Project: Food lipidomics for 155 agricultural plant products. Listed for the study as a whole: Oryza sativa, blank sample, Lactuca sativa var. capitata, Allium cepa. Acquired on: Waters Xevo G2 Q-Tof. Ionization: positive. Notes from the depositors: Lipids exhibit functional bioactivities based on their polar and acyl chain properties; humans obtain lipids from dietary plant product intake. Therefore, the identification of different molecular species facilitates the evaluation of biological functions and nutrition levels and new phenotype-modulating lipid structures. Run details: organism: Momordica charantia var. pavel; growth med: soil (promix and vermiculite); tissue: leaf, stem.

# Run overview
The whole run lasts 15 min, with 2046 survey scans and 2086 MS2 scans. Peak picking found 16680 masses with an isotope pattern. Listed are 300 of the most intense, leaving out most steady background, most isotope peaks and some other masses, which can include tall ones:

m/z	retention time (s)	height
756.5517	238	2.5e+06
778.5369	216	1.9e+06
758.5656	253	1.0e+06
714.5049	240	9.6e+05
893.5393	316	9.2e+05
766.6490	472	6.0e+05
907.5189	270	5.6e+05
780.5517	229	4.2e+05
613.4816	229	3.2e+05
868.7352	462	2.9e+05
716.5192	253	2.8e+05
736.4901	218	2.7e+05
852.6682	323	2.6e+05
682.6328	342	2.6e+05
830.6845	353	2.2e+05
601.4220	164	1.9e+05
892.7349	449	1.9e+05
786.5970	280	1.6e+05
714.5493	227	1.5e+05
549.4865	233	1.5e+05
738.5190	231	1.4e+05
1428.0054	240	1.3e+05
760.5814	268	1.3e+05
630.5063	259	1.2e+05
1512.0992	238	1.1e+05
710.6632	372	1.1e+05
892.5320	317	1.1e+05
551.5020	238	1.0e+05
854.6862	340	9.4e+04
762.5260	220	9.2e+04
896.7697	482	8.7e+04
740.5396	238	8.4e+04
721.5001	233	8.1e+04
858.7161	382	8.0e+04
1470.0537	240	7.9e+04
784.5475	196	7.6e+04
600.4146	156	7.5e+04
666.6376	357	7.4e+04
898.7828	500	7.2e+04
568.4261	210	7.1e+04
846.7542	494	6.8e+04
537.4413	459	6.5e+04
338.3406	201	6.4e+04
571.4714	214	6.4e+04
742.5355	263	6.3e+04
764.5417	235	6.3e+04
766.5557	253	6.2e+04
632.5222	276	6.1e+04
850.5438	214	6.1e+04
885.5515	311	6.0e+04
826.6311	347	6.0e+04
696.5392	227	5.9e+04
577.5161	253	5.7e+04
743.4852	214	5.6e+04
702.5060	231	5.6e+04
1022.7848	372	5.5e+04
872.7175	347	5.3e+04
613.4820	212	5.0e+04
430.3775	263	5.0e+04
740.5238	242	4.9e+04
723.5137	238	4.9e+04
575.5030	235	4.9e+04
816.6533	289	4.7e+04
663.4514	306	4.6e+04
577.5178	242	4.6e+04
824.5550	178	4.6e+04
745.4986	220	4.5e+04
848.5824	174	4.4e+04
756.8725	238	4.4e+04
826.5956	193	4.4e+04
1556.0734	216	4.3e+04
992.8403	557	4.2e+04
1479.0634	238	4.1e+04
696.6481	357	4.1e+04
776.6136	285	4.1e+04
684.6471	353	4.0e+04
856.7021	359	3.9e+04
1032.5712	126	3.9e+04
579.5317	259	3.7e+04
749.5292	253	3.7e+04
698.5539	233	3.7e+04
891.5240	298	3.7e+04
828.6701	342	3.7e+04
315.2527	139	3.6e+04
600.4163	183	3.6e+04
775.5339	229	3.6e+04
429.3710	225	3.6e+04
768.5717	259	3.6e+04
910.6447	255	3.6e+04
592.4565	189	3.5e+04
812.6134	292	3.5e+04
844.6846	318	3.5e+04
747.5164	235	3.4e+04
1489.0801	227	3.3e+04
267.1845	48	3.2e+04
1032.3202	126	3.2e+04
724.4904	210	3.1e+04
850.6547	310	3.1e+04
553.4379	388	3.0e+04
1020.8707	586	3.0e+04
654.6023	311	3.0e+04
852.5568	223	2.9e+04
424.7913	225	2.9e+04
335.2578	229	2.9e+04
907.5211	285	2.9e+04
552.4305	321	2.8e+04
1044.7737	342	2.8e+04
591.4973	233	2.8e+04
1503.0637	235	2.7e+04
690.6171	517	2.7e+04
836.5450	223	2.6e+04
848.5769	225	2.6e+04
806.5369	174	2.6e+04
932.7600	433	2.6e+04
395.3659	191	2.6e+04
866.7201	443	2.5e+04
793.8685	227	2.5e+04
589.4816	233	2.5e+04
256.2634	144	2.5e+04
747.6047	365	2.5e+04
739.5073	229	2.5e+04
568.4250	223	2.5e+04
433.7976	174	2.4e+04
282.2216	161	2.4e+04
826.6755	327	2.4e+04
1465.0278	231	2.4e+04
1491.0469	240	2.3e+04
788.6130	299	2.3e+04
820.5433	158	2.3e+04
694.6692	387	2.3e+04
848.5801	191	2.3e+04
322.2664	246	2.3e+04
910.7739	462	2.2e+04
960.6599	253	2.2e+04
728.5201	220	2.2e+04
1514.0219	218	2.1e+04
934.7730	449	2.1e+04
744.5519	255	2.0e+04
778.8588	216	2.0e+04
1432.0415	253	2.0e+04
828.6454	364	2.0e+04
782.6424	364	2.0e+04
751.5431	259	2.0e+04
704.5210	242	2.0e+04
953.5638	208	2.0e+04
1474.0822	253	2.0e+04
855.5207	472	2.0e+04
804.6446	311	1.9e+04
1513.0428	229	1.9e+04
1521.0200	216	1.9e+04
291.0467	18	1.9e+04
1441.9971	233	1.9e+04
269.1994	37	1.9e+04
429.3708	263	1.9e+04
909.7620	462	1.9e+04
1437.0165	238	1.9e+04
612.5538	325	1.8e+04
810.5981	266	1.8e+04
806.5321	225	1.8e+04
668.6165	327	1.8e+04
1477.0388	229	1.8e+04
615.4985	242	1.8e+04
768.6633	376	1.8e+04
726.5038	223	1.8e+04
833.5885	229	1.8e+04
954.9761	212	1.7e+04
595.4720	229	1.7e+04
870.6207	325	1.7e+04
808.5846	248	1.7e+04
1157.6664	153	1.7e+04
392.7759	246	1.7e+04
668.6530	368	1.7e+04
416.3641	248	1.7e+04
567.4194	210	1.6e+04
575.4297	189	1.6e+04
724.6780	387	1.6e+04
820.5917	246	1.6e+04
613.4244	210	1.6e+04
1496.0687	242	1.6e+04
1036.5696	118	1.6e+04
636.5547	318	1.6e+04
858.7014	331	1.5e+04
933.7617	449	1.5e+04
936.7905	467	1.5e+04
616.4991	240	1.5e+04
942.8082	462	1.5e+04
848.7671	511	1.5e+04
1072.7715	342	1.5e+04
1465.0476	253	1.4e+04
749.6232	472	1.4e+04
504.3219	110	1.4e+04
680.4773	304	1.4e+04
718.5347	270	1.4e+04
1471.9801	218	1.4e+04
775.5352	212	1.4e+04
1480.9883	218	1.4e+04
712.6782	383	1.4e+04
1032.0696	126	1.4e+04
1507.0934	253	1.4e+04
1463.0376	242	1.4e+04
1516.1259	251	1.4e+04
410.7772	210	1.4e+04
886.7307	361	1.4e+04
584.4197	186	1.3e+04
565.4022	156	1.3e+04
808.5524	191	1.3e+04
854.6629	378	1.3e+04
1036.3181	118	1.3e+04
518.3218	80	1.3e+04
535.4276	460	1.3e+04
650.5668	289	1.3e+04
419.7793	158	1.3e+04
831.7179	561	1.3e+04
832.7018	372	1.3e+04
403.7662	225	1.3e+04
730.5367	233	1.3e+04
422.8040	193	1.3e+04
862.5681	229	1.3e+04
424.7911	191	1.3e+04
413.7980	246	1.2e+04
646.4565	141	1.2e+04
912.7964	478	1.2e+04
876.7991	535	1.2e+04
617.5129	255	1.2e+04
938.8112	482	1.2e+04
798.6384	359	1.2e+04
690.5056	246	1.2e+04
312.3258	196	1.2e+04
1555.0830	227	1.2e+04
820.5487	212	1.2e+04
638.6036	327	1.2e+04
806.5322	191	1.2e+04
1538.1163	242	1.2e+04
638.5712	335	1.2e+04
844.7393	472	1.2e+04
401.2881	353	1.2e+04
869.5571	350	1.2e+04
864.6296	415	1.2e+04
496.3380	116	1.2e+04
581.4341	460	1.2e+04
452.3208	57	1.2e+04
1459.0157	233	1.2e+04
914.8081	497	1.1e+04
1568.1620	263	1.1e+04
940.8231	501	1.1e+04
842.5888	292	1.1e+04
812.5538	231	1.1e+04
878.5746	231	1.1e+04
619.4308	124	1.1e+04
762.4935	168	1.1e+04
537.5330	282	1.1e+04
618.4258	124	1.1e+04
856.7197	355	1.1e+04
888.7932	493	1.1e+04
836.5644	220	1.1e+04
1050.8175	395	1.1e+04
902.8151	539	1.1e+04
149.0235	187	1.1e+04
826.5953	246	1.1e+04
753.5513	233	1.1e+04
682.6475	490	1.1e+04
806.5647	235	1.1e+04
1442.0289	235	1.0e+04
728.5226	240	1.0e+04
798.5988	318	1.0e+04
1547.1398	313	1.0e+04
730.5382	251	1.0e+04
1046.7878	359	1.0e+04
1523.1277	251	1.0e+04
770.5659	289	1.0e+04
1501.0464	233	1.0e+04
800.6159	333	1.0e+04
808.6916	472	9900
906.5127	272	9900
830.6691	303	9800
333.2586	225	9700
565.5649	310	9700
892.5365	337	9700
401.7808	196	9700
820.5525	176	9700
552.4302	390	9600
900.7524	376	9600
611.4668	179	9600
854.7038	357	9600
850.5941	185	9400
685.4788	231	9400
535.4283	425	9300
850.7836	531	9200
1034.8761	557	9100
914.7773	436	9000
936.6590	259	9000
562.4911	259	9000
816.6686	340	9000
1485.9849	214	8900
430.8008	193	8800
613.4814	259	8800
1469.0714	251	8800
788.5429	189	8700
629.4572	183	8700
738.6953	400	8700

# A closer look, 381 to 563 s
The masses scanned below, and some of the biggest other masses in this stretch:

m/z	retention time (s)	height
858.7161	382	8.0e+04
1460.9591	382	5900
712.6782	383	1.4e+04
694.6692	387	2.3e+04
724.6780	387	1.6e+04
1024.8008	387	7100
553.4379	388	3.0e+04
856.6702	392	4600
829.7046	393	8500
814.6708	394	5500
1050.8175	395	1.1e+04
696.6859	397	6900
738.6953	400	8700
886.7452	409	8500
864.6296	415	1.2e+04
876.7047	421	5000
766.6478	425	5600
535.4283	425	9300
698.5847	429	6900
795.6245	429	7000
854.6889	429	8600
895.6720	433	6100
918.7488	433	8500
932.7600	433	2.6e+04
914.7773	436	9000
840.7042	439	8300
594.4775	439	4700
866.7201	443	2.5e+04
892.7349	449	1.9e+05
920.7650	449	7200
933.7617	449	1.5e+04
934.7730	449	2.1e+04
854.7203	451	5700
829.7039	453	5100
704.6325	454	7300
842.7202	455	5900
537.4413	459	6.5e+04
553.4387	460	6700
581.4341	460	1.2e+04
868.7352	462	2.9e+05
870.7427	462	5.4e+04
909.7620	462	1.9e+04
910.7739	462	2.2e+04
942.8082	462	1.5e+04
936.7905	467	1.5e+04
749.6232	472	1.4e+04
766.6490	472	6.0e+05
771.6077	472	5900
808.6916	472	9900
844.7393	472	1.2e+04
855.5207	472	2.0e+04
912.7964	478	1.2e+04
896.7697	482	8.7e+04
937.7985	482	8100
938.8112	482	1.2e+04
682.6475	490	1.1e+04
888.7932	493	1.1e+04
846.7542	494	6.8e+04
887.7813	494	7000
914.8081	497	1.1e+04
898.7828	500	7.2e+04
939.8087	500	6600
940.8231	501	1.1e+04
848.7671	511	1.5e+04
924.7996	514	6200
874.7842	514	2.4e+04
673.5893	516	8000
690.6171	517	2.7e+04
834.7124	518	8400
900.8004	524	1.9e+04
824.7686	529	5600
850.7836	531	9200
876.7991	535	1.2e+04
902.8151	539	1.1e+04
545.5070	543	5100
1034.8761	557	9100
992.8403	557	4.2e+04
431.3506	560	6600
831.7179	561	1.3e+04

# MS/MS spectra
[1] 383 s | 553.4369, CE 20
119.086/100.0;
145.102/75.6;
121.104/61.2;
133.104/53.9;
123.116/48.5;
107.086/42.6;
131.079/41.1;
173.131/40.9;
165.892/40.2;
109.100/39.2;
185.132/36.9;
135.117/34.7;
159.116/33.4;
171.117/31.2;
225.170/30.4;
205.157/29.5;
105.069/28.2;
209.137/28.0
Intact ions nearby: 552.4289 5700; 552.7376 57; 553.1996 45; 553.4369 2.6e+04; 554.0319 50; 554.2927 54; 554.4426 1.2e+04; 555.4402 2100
Tentative composition C40H57O+. A better scan would help confirm this. Estimated probability 0.84.
Assigned peaks: 105.069 C8H9+ | 107.086 C8H11+ | 109.100 C8H13+ | 119.086 C9H11+ | 123.116 C9H15+ | 135.117 C10H15+ | 145.102 C11H13+ | 159.116 C12H15+ | 171.117 C13H15+ | 173.131 C13H17+ | 185.132 C14H17+ | 205.157 C14H21O+
Candidates for C40H56O [M+H]+, with the chance of each: beta-Cryptoxanthin, CC(C=CC=C(C)C=CC1=C(C)CCCC1(C)C)=CC=CC=C(C)C=CC=C(C)C=CC1=C(C)CC(O)CC1(C)C: 0.19 | Rubixanthin, CC(C)=CCCC(C)=CC=CC(C)=CC=CC(C)=CC=CC=C(C)C=CC=C(C)C=CC1=C(C)CC(O)CC1(C)C: 0.10 | Zeinoxanthin, CC(C=CC=C(C)C=CC1=C(C)CC(O)CC1(C)C)=CC=CC=C(C)C=CC=C(C)C=CC1C(C)=CCCC1(C)C: 0.08 | none of these: 0.63

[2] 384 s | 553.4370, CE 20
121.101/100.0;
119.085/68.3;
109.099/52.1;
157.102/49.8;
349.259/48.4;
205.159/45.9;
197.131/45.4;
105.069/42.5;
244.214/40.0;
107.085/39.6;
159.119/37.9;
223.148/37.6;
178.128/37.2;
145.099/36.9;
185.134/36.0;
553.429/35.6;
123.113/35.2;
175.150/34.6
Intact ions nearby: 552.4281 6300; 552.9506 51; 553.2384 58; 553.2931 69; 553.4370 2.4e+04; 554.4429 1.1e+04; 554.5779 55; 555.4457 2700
Tentative composition C40H57O+. A better scan would help confirm this. Much of the strong signal is not assigned to this ion.

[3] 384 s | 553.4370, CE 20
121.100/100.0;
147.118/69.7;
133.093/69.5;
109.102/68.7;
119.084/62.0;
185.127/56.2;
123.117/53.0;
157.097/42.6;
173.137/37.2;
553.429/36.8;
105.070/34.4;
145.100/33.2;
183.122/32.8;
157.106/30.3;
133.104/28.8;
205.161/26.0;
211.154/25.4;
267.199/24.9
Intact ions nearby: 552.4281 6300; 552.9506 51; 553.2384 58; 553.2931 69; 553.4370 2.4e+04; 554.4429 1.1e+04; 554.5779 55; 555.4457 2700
Tentative composition C40H57O+. A better scan would help confirm this.

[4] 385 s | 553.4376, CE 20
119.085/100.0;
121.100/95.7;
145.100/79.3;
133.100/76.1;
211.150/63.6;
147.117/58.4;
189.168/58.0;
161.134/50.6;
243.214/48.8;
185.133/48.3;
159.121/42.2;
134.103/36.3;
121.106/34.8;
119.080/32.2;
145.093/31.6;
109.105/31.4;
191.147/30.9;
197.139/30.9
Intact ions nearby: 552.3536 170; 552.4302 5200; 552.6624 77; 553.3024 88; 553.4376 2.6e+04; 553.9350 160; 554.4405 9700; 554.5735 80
Tentative composition C40H57O+. A better scan would help confirm this. Much of the strong signal is not assigned to this ion.

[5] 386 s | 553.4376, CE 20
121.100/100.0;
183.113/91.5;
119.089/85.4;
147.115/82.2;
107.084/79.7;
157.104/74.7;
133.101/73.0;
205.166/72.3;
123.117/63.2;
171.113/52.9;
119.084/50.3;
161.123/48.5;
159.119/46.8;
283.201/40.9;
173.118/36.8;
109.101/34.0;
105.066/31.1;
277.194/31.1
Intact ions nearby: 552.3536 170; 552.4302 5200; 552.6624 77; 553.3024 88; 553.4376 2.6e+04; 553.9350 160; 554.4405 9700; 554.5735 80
Tentative composition C40H57O+. A better scan would help confirm this. Much of the strong signal is not assigned to this ion.

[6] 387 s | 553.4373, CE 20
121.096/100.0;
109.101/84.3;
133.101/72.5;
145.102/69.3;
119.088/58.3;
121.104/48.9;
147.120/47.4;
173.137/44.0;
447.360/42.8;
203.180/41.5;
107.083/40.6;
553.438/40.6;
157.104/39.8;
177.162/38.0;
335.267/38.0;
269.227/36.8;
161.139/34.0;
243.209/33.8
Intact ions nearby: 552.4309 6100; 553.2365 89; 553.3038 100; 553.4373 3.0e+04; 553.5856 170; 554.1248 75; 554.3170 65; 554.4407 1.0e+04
Tentative composition C40H57O+. A better scan would help confirm this. Much of the strong signal is not assigned to this ion.

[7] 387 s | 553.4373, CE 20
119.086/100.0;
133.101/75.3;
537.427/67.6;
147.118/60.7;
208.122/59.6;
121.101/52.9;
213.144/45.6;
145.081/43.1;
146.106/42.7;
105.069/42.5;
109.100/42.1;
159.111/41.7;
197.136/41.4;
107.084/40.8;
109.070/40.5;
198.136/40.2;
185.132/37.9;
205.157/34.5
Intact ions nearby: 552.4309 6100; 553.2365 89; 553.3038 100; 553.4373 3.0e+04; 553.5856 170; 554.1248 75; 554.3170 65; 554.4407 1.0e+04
Tentative composition C40H57O+. A better scan would help confirm this. Much of the strong signal is not assigned to this ion.

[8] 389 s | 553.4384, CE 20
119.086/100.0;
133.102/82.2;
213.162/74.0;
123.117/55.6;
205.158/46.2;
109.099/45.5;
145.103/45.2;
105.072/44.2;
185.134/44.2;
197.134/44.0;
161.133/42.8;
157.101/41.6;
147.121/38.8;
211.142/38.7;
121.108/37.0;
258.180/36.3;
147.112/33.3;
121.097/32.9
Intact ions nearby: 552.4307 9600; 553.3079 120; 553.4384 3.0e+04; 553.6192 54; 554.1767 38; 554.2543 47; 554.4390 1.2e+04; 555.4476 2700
Tentative composition C40H57O+.

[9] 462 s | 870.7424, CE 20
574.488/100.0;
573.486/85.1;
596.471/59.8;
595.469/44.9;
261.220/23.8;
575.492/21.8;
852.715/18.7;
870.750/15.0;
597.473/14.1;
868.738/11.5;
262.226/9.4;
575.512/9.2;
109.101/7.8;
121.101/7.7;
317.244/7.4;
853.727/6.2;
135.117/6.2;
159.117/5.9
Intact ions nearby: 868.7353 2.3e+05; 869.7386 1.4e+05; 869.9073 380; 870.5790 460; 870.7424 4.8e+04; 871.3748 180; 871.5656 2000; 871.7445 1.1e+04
The ion is C55H98NO6+. Estimated probability 0.93. Likely class: Glycerolipids. What was isolated is the M+2 isotope of that ion.

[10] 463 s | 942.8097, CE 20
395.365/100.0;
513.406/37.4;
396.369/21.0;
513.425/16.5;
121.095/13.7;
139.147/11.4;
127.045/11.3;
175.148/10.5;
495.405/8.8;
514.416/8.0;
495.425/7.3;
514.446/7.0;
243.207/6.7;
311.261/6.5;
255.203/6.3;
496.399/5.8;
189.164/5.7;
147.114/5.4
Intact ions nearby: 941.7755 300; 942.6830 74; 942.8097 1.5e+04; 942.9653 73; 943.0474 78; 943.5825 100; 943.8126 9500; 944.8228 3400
Ion C59H108NO7+, likely [M+NH4]+ of C59H104O7; structure open. Estimated probability 0.75. Likely class: Steroids and steroid derivatives.
Assigned peaks: 139.147 C10H19+ | 175.148 C13H19+ | 189.164 C14H21+ | 395.365 C29H47+ | 495.405 C30H55O5+ | 495.425 C34H55O2+ | 513.406 C37H53O+ | 513.425 C34H57O3+
Candidates for C59H104O7 [M+NH4]+, with the chance of each: CCCCCCCCCCCCCCCCCCCCCCCCC(=O)OCC1OC(OC2CCC3(C)C(=CCC4C3CCC3(C)C(C(C)C=CC(C)C(C)C)CCC43)C2)C(O)C(O)C1O: 0.10 | CCCCCCCCCCCCCCCCCCCCCCCC(=O)OCC1OC(OC2CCC3(C)C(=CCC4C3CCC3(C)C(C(C)C=CC(CC)C(C)C)CCC43)C2)C(O)C(O)C1O: 0.09 | CCCCCCCCCCC=CCCCCCCCCCCCC(=O)OCC1OC(OC2CCC3(C)C(=CCC4C3CCC3(C)C(C(C)CCC(CC)C(C)C)CCC43)C2)C(O)C(O)C1O: 0.04 | none of these: 0.77

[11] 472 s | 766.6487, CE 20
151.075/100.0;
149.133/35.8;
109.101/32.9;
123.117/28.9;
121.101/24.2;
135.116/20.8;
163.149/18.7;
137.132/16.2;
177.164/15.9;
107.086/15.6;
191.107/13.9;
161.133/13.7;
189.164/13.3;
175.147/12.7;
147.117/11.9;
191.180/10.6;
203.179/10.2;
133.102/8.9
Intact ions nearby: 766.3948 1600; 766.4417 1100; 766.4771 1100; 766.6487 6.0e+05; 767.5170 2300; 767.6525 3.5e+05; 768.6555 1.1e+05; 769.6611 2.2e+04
Ion C53H84NO2+, likely [M+NH4]+ of C53H80O2; structure open. Estimated probability 0.85.
Assigned peaks: 107.086 C8H11+ | 109.101 C8H13+ | 123.117 C9H15+ | 133.102 C10H13+ | 135.116 C10H15+ | 137.132 C10H17+ | 147.117 C11H15+ | 149.133 C11H17+ | 151.075 C9H11O2+ | 161.133 C12H17+ | 163.149 C12H19+ | 175.147 C13H19+ | 177.164 C13H21+ | 189.164 C14H21+ | 191.107 C12H15O2+ | 191.180 C14H23+ | 203.179 C15H23+
Candidates for C53H80O2 [M+NH4]+, with the chance of each: Plastoquinone, CC(C)=CCCC(C)=CCCC(C)=CCCC(C)=CCCC(C)=CCCC(C)=CCCC(C)=CCCC(C)=CCCC(C)=CCC1=CC(=O)C(C)=C(C)C1=O: 0.46 | CC(C)=CCCC(C)=CCCC(C)=CCCC(C)=CCCC(C)=CCCC=C(C)CCC(C)=CCCC(C)=CCCC(C)=CCC1=CC(=O)C(C)=C(C)C1=O: 0.04 | none of these: 0.50

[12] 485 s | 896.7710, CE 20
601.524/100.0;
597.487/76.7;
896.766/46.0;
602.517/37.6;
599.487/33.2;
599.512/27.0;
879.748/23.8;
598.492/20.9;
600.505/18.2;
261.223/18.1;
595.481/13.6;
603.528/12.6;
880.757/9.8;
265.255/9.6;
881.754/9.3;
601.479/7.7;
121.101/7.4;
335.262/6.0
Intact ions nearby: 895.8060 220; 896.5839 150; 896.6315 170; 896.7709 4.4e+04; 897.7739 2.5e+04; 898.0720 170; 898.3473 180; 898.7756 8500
The ion is C57H102NO6+. Estimated probability 0.97. Likely class: Glycerolipids. A better scan would help confirm this.
Assigned peaks: 261.223 C18H29O+ | 265.255 C18H33O+ | 597.487 C39H65O4+ | 600.505 C38H66NO4+ | 601.479 C38H65O5+ | 601.524 C39H69O4+ | 602.517 C38H68NO4+ | 879.748 C57H99O6+ (NH3 lost) | 896.766 C57H102NO6+ precursor

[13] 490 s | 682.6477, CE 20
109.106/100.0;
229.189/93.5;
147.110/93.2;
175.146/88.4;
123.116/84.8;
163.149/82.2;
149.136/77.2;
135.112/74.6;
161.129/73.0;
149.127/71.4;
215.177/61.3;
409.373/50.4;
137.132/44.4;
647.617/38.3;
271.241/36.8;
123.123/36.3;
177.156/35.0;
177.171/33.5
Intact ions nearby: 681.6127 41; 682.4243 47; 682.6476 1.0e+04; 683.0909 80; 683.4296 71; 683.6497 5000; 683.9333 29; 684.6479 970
Tentative composition C46H84NO2+. Much of the strong signal is not assigned to this ion.

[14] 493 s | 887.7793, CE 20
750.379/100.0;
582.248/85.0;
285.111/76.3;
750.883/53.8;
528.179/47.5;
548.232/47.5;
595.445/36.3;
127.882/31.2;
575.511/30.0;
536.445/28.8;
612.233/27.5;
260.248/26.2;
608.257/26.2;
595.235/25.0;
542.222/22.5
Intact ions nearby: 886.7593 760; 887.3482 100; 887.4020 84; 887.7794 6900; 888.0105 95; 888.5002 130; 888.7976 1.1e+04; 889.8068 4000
The ion is C55H103N2O6+. This ion alone may not settle the call. Much of the strong signal is not assigned to this ion.

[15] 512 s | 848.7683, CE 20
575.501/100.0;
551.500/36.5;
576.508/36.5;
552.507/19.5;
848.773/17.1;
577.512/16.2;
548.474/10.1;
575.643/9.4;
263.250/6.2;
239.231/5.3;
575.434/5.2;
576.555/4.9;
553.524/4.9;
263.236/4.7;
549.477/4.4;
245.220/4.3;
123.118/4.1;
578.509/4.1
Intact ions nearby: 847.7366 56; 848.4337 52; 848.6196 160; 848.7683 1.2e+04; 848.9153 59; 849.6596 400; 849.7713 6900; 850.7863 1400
Level 3: TG 50:2 | C53H98O6 | [M+NH4]+.
Assigned peaks: 123.118 C9H15+ | 263.236 C18H31O+ | 551.500 C35H67O4+ | 553.524 C35H69O4+ | 575.501 C37H67O4+ | 575.643 C41H83+ | 578.509 C36H68NO4+ | 848.773 C53H102NO6+ precursor

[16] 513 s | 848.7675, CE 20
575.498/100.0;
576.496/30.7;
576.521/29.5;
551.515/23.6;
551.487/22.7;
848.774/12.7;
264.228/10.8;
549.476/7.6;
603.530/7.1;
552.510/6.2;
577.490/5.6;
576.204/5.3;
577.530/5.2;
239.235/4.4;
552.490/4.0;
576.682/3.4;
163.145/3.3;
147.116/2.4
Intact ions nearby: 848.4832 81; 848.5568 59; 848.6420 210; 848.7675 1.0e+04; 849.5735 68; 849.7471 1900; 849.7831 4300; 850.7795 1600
The ion is C53H102NO6+. Estimated probability 0.97.
Assigned peaks: 239.235 C16H31O+ | 575.498 C37H67O4+ | 576.496 C36H66NO4+ | 576.521 C33H70NO6+ | 603.530 C39H71O4+ | 848.774 C53H102NO6+ precursor

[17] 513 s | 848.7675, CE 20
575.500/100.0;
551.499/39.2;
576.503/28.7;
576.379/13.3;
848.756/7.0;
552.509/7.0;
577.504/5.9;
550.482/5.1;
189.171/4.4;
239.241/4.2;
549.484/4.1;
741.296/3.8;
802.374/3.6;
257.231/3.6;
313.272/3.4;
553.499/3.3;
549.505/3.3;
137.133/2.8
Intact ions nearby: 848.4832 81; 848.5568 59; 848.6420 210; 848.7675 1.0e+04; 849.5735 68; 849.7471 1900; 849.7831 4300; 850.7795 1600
The ion is C53H102NO6+. Estimated probability 1.00. Likely class: Glycerolipids.
Assigned peaks: 549.484 C35H65O4+ | 550.482 C34H64NO4+ | 551.499 C35H67O4+ | 575.500 C37H67O4+

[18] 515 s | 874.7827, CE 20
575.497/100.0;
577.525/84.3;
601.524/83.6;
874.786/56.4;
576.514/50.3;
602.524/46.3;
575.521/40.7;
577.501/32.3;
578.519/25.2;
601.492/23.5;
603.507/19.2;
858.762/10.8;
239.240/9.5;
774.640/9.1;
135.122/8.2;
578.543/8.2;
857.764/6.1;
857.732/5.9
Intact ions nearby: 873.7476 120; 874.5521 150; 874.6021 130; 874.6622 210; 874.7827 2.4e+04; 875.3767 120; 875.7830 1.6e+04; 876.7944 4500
The ion is C55H104NO6+. Estimated probability 0.99. Likely class: Glycerolipids.
Assigned peaks: 575.497 C37H67O4+ | 575.521 C34H71O6+ | 577.525 C37H69O4+ | 578.519 C36H68NO4+ | 601.524 C39H69O4+ | 857.764 C55H101O6+ (NH3 lost) | 858.762 C54H100NO6+ (CH4 lost) | 874.786 C55H104NO6+ precursor

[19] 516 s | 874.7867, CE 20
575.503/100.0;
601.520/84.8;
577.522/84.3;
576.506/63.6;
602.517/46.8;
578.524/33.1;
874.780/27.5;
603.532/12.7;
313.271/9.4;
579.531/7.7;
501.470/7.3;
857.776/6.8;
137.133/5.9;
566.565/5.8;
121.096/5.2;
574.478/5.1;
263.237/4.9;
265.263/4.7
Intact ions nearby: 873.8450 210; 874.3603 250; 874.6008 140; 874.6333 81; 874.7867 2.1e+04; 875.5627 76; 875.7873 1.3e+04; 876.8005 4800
The ion is C55H104NO6+. Estimated probability 0.99.
Assigned peaks: 137.133 C10H17+ | 263.237 C18H31O+ | 313.271 C19H37O3+ | 501.470 C34H61O2+ | 566.565 C40H72N+ | 574.478 C36H64NO4+ | 575.503 C37H67O4+ | 577.522 C37H69O4+ | 579.531 C37H71O4+ | 601.520 C39H69O4+ | 602.517 C38H68NO4+ | 603.532 C39H71O4+ | 874.780 C55H104NO6+ precursor

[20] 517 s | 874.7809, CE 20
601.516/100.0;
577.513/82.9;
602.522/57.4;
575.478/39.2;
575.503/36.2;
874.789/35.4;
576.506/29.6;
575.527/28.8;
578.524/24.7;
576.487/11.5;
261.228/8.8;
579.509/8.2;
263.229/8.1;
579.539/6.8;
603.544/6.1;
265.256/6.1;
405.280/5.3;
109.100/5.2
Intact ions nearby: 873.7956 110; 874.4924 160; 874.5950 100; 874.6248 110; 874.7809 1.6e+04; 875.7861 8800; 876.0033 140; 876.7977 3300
Level 3: TG 52:3 | C55H100O6 | [M+NH4]+.
Assigned peaks: 109.100 C8H13+ | 265.256 C18H33O+ | 405.280 C28H37O2+ | 575.503 C37H67O4+ | 575.527 C34H71O6+ | 577.513 C37H69O4+ | 579.539 C37H71O4+ | 601.516 C39H69O4+ | 874.789 C55H104NO6+ precursor

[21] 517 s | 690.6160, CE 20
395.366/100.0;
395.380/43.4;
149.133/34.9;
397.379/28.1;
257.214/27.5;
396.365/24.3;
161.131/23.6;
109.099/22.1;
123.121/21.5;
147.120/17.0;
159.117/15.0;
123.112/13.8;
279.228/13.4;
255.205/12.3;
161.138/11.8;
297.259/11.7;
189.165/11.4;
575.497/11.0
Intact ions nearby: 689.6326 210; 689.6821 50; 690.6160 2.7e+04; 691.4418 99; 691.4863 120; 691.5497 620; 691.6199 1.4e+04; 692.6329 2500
The ion is C47H80NO2+. Estimated probability 0.96. Likely class: Steroids and steroid derivatives.
Assigned peaks: 109.099 C8H13+ | 149.133 C11H17+ | 159.117 C12H15+ | 161.131 C12H17+ | 189.165 C14H21+ | 297.259 C22H33+ | 395.366 C29H47+ | 396.365 C28H46N+ | 397.379 C29H49+

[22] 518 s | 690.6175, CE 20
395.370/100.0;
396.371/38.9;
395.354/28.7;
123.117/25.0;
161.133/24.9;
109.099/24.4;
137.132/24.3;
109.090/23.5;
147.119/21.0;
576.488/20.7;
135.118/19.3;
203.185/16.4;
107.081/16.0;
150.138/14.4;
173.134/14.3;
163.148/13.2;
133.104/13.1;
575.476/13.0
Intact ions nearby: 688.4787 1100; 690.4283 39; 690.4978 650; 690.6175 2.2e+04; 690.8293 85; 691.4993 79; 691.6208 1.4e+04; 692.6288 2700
The ion is C47H80NO2+. Estimated probability 0.98. Likely class: Steroids and steroid derivatives.
Assigned peaks: 109.099 C8H13+ | 123.117 C9H15+ | 135.118 C10H15+ | 137.132 C10H17+ | 161.133 C12H17+ | 163.148 C12H19+ | 173.134 C13H17+ | 395.370 C29H47+ | 575.476 C40H63O2+ (C7H17N lost)

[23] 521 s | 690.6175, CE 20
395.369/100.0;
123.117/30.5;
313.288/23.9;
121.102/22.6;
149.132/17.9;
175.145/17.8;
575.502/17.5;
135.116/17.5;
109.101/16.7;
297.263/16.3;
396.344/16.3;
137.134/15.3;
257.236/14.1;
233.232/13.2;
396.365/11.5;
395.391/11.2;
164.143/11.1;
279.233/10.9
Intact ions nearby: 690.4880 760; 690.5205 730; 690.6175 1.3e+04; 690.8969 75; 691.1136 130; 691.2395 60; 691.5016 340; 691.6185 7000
Ion C47H80NO2+, likely [M+NH4]+ of C47H76O2; structure open. Estimated probability 0.94.
Assigned peaks: 109.101 C8H13+ | 123.117 C9H15+ | 135.116 C10H15+ | 137.134 C10H17+ | 149.132 C11H17+ | 164.143 C11H18N+ | 279.233 C18H31O2+ | 313.288 C23H37+ | 395.369 C29H47+ | 395.391 C26H51O2+ | 396.365 C28H46N+
Candidates for C47H76O2 [M+NH4]+, with the chance of each: CC=C(CCC(C)C1CCC2C3CC=C4CC(OC(=O)CCCCCCCC=CCC=CCC=CCC)CCC4(C)C3CCC12C)C(C)C (in silico): 0.17 | none of these: 0.83

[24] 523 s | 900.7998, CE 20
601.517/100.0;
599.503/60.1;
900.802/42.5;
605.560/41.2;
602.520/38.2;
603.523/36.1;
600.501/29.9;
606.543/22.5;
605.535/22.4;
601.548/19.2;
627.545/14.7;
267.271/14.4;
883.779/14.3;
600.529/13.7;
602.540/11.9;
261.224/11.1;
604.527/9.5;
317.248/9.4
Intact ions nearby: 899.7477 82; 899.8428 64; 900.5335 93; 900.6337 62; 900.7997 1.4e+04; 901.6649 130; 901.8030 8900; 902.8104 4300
The ion is C57H106NO6+. Estimated probability 0.94. Likely class: Glycerolipids.
Assigned peaks: 261.224 C18H29O+ | 267.271 C18H35O+ | 317.248 C21H33O2+ | 599.503 C39H67O4+ | 600.501 C38H66NO4+ | 600.529 C39H70NO3+ | 601.517 C39H69O4+ | 602.540 C35H72NO6+ | 606.543 C38H72NO4+ | 883.779 C57H103O6+ (NH3 lost) | 900.802 C57H106NO6+ precursor

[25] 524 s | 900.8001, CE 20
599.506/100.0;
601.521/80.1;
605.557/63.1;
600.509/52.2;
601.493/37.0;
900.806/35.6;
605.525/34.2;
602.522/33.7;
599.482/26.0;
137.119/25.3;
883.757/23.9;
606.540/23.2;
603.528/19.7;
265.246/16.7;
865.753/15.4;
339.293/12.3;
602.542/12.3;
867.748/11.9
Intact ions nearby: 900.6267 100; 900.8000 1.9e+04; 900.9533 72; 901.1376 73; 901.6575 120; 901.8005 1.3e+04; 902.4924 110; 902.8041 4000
The ion is C57H106NO6+. Estimated probability 0.94. Likely class: Glycerolipids.
Assigned peaks: 599.506 C39H67O4+ | 601.521 C39H69O4+ | 602.542 C35H72NO6+ | 603.528 C39H71O4+ | 605.557 C39H73O4+ | 606.540 C38H72NO4+ | 900.806 C57H106NO6+ precursor

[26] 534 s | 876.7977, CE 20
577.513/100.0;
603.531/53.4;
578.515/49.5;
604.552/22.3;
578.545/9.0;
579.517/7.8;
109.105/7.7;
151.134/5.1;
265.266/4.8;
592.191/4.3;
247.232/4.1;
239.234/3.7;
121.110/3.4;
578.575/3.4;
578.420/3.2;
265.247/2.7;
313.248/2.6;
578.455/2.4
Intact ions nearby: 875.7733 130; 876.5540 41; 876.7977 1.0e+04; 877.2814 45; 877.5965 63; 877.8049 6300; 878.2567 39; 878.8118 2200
The ion is C55H106NO6+. Estimated probability 0.99. Likely class: Glycerolipids.
Assigned peaks: 577.513 C37H69O4+ | 578.545 C37H72NO3+ | 603.531 C39H71O4+ | 604.552 C35H74NO6+

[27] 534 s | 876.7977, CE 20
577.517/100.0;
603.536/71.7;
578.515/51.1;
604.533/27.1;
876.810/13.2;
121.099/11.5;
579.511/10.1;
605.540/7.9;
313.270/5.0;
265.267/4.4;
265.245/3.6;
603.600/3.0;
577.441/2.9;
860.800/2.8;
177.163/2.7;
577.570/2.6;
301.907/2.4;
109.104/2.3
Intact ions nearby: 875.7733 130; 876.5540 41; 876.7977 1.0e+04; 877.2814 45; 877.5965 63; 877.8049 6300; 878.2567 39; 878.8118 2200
The ion is C55H106NO6+. Estimated probability 0.99.
Assigned peaks: 577.517 C37H69O4+ | 578.515 C36H68NO4+ | 603.536 C39H71O4+ | 604.533 C38H70NO4+ | 876.810 C55H106NO6+ precursor

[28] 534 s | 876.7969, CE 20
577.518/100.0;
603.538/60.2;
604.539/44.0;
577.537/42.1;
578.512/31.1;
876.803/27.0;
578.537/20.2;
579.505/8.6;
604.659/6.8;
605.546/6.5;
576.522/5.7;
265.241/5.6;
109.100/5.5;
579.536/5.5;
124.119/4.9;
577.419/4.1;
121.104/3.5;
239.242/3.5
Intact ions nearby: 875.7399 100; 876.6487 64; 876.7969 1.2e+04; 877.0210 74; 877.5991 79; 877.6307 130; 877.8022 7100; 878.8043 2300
The ion is C55H106NO6+. Estimated probability 0.99.
Assigned peaks: 109.100 C8H13+ | 576.522 C33H70NO6+ | 577.518 C37H69O4+ | 578.512 C36H68NO4+ | 579.505 C36H67O5+ | 579.536 C37H71O4+ | 603.538 C39H71O4+ | 876.803 C55H106NO6+ precursor

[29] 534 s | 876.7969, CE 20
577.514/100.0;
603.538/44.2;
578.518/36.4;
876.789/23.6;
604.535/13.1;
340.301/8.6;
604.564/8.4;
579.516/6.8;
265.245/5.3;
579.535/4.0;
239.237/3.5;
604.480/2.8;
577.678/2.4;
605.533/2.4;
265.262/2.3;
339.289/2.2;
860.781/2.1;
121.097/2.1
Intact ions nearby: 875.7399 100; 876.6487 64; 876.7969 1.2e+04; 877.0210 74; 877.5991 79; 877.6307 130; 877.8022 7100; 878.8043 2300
The ion is C55H106NO6+. Estimated probability 0.99. Likely class: Glycerolipids.
Assigned peaks: 340.301 C24H38N+ | 577.514 C37H69O4+ | 579.535 C37H71O4+ | 603.538 C39H71O4+ | 604.535 C38H70NO4+ | 604.564 C39H74NO3+

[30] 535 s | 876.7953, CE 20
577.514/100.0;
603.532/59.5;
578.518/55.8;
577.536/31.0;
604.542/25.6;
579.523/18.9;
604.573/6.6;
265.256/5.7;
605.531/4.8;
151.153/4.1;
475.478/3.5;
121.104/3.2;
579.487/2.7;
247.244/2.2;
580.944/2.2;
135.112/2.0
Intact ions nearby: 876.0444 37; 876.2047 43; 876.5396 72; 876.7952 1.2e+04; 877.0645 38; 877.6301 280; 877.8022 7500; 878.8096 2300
The ion is C55H106NO6+. Estimated probability 0.99. Likely class: Glycerolipids.
Assigned peaks: 265.256 C18H33O+ | 577.514 C37H69O4+ | 578.518 C36H68NO4+ | 603.532 C39H71O4+ | 604.573 C39H74NO3+

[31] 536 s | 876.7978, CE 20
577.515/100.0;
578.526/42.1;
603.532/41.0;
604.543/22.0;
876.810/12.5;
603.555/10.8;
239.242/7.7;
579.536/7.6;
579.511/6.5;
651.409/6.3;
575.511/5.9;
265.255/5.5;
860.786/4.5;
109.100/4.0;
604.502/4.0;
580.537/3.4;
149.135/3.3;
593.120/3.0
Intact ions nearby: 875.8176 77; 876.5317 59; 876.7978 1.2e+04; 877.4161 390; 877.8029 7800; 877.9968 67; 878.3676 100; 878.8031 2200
Lipid: TG 52:2 (C55H102O6, [M+NH4]+). Only the total of carbons and double bonds is known.
Assigned peaks: 109.100 C8H13+ | 265.255 C18H33O+ | 577.515 C37H69O4+ | 579.536 C37H71O4+ | 603.532 C39H71O4+ | 603.555 C36H75O6+ | 876.810 C55H106NO6+ precursor

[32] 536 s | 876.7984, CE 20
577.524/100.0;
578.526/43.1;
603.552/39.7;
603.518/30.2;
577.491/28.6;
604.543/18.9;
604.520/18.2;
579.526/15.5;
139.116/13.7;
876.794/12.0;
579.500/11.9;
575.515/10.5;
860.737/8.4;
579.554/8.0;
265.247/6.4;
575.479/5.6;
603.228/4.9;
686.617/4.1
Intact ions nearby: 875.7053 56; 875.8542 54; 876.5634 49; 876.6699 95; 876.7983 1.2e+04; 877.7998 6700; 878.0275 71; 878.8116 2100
The ion is C55H106NO6+. Estimated probability 0.93. Likely class: Glycerolipids.
Assigned peaks: 577.524 C37H69O4+ | 579.500 C36H67O5+ | 603.552 C36H75O6+ | 876.794 C55H106NO6+ precursor

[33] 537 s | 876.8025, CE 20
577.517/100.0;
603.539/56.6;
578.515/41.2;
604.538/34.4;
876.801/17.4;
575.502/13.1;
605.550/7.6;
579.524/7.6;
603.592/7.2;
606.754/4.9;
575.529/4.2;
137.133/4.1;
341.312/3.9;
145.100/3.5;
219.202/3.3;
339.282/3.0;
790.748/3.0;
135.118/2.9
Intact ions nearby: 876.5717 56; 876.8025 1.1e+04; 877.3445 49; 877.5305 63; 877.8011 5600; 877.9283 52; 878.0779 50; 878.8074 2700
The ion is C55H106NO6+. Estimated probability 0.99. Likely class: Glycerolipids.
Assigned peaks: 137.133 C10H17+ | 575.502 C37H67O4+ | 575.529 C34H71O6+ | 577.517 C37H69O4+ | 578.515 C36H68NO4+ | 603.539 C39H71O4+ | 605.550 C39H73O4+ | 876.801 C55H106NO6+ precursor

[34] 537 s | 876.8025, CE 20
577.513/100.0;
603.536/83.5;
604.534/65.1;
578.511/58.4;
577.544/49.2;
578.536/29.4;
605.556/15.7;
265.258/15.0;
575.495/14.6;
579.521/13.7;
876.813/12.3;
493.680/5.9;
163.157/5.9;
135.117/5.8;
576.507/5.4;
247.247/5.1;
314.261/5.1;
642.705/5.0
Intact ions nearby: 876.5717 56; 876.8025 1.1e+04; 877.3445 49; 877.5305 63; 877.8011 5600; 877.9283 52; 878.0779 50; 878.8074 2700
The ion is C55H106NO6+. Estimated probability 0.99. Likely class: Glycerolipids.
Assigned peaks: 135.117 C10H15+ | 577.513 C37H69O4+ | 578.511 C36H68NO4+ | 603.536 C39H71O4+ | 604.534 C38H70NO4+ | 605.556 C39H73O4+

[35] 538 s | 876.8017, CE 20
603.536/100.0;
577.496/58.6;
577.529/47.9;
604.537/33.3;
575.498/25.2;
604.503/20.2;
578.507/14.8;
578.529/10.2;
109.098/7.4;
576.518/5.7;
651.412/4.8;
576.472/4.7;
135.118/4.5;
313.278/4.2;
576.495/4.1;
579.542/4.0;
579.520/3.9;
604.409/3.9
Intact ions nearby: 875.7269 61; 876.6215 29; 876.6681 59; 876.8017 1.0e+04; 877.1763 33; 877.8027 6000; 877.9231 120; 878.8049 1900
Level 3: TG 52:2 | C55H102O6 | [M+NH4]+.
Assigned peaks: 135.118 C10H15+ | 575.498 C37H67O4+ | 576.495 C36H66NO4+ | 576.518 C33H70NO6+ | 603.536 C39H71O4+

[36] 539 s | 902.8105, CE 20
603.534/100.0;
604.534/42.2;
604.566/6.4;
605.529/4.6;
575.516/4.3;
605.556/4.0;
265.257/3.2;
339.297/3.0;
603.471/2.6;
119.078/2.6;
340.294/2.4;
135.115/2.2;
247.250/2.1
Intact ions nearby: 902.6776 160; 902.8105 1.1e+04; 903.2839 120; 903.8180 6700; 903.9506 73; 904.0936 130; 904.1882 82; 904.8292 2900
The ion is C57H108NO6+. Estimated probability 1.00. Likely class: Glycerolipids.
Assigned peaks: 603.534 C39H71O4+ | 604.566 C39H74NO3+ | 605.556 C39H73O4+

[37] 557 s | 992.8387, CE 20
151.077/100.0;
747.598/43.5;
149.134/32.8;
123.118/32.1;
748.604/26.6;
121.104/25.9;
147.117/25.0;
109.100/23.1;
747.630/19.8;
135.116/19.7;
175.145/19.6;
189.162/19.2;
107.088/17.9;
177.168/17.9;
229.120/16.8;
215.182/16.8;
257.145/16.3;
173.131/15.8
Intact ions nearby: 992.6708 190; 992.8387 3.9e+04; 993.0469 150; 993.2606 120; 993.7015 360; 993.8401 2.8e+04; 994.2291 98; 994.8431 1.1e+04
Fragments with one fitting formula: 149.134 C11H17+, 123.118 C9H15+.

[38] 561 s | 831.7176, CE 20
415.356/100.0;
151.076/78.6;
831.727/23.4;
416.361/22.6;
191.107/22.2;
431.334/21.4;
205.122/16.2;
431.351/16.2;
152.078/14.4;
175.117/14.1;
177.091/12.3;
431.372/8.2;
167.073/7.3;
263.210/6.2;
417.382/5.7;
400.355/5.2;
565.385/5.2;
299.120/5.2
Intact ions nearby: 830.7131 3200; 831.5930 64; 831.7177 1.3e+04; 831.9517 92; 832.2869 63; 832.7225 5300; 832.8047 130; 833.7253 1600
Tentative composition C56H95O4+. Estimated probability 0.78.
Assigned peaks: 151.076 C9H11O2+ | 177.091 C11H13O2+ | 191.107 C12H15O2+ | 205.122 C13H17O2+ | 415.356 C28H47O2+ | 431.334 C31H43O+ | 431.351 C28H47O3+ | 431.372 C32H47+ | 831.727 C56H95O4+ precursor

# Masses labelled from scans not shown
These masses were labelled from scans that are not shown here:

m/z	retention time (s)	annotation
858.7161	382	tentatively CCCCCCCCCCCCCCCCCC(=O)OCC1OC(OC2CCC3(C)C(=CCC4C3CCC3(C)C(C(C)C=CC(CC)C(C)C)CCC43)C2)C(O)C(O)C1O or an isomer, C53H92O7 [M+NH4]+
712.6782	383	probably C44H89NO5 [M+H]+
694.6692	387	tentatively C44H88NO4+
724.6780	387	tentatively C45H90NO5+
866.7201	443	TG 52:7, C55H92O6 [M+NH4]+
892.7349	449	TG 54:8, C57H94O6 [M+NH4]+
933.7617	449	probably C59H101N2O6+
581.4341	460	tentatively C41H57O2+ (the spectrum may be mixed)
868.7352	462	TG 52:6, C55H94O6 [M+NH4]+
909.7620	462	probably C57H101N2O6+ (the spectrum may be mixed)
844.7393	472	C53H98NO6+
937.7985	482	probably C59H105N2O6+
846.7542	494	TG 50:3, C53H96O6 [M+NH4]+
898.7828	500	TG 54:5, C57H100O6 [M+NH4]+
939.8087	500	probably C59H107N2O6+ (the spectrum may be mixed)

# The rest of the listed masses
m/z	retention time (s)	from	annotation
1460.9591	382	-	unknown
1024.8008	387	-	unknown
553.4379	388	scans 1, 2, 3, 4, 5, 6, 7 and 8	tentatively C40H57O+
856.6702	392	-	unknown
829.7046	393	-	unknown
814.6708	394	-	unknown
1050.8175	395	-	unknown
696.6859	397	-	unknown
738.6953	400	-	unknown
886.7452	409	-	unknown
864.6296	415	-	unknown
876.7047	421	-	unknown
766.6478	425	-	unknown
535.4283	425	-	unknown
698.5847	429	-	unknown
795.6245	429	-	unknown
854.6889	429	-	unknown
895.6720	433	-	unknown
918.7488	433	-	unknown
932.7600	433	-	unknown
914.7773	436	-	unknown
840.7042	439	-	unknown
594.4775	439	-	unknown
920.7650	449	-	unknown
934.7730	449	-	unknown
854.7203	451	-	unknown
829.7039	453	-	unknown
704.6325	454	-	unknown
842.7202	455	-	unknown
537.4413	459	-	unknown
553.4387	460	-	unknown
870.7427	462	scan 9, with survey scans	probably an isotope peak of 868.7352
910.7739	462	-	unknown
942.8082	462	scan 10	probably C59H104O7 [M+NH4]+
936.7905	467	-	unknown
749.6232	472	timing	probably [M+H]+ of the molecule that gives 766.6490 (C53H80O2)
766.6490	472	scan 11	probably C53H80O2 [M+NH4]+
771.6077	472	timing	probably [M+Na]+ of the molecule that gives 766.6490 (C53H80O2)
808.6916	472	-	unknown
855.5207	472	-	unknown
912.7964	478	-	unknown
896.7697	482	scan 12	probably C57H102NO6+
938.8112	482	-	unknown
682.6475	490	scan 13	tentatively C46H84NO2+ (the spectrum may be mixed)
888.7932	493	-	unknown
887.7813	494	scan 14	probably C55H103N2O6+ (the spectrum may be mixed)
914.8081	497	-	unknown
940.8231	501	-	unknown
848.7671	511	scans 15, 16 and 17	TG 50:2, C53H98O6 [M+NH4]+
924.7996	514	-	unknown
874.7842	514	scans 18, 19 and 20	TG 52:3, C55H100O6 [M+NH4]+
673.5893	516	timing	probably [M+H]+ of the molecule that gives 690.6171 (C47H76O2)
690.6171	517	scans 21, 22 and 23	probably C47H76O2 [M+NH4]+
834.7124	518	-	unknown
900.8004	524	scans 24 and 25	C57H106NO6+
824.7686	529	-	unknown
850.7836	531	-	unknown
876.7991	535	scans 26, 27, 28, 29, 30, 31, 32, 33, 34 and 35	TG 52:2, C55H102O6 [M+NH4]+
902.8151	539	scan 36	C57H108NO6+
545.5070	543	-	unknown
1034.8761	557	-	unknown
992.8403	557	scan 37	unknown
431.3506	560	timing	probably an in-source fragment of the molecule that gives 831.7179 (tentatively C56H95O4+)
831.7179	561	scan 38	tentatively C56H95O4+

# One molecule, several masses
- At 472 s, 3 masses probably come from one molecule, C53H80O2: 766.6490 [M+NH4]+, 749.6232 [M+H]+ and 771.6077 [M+Na]+.
- At 517 s, 2 masses probably come from one molecule, C47H76O2: 690.6171 [M+NH4]+ and 673.5893 [M+H]+.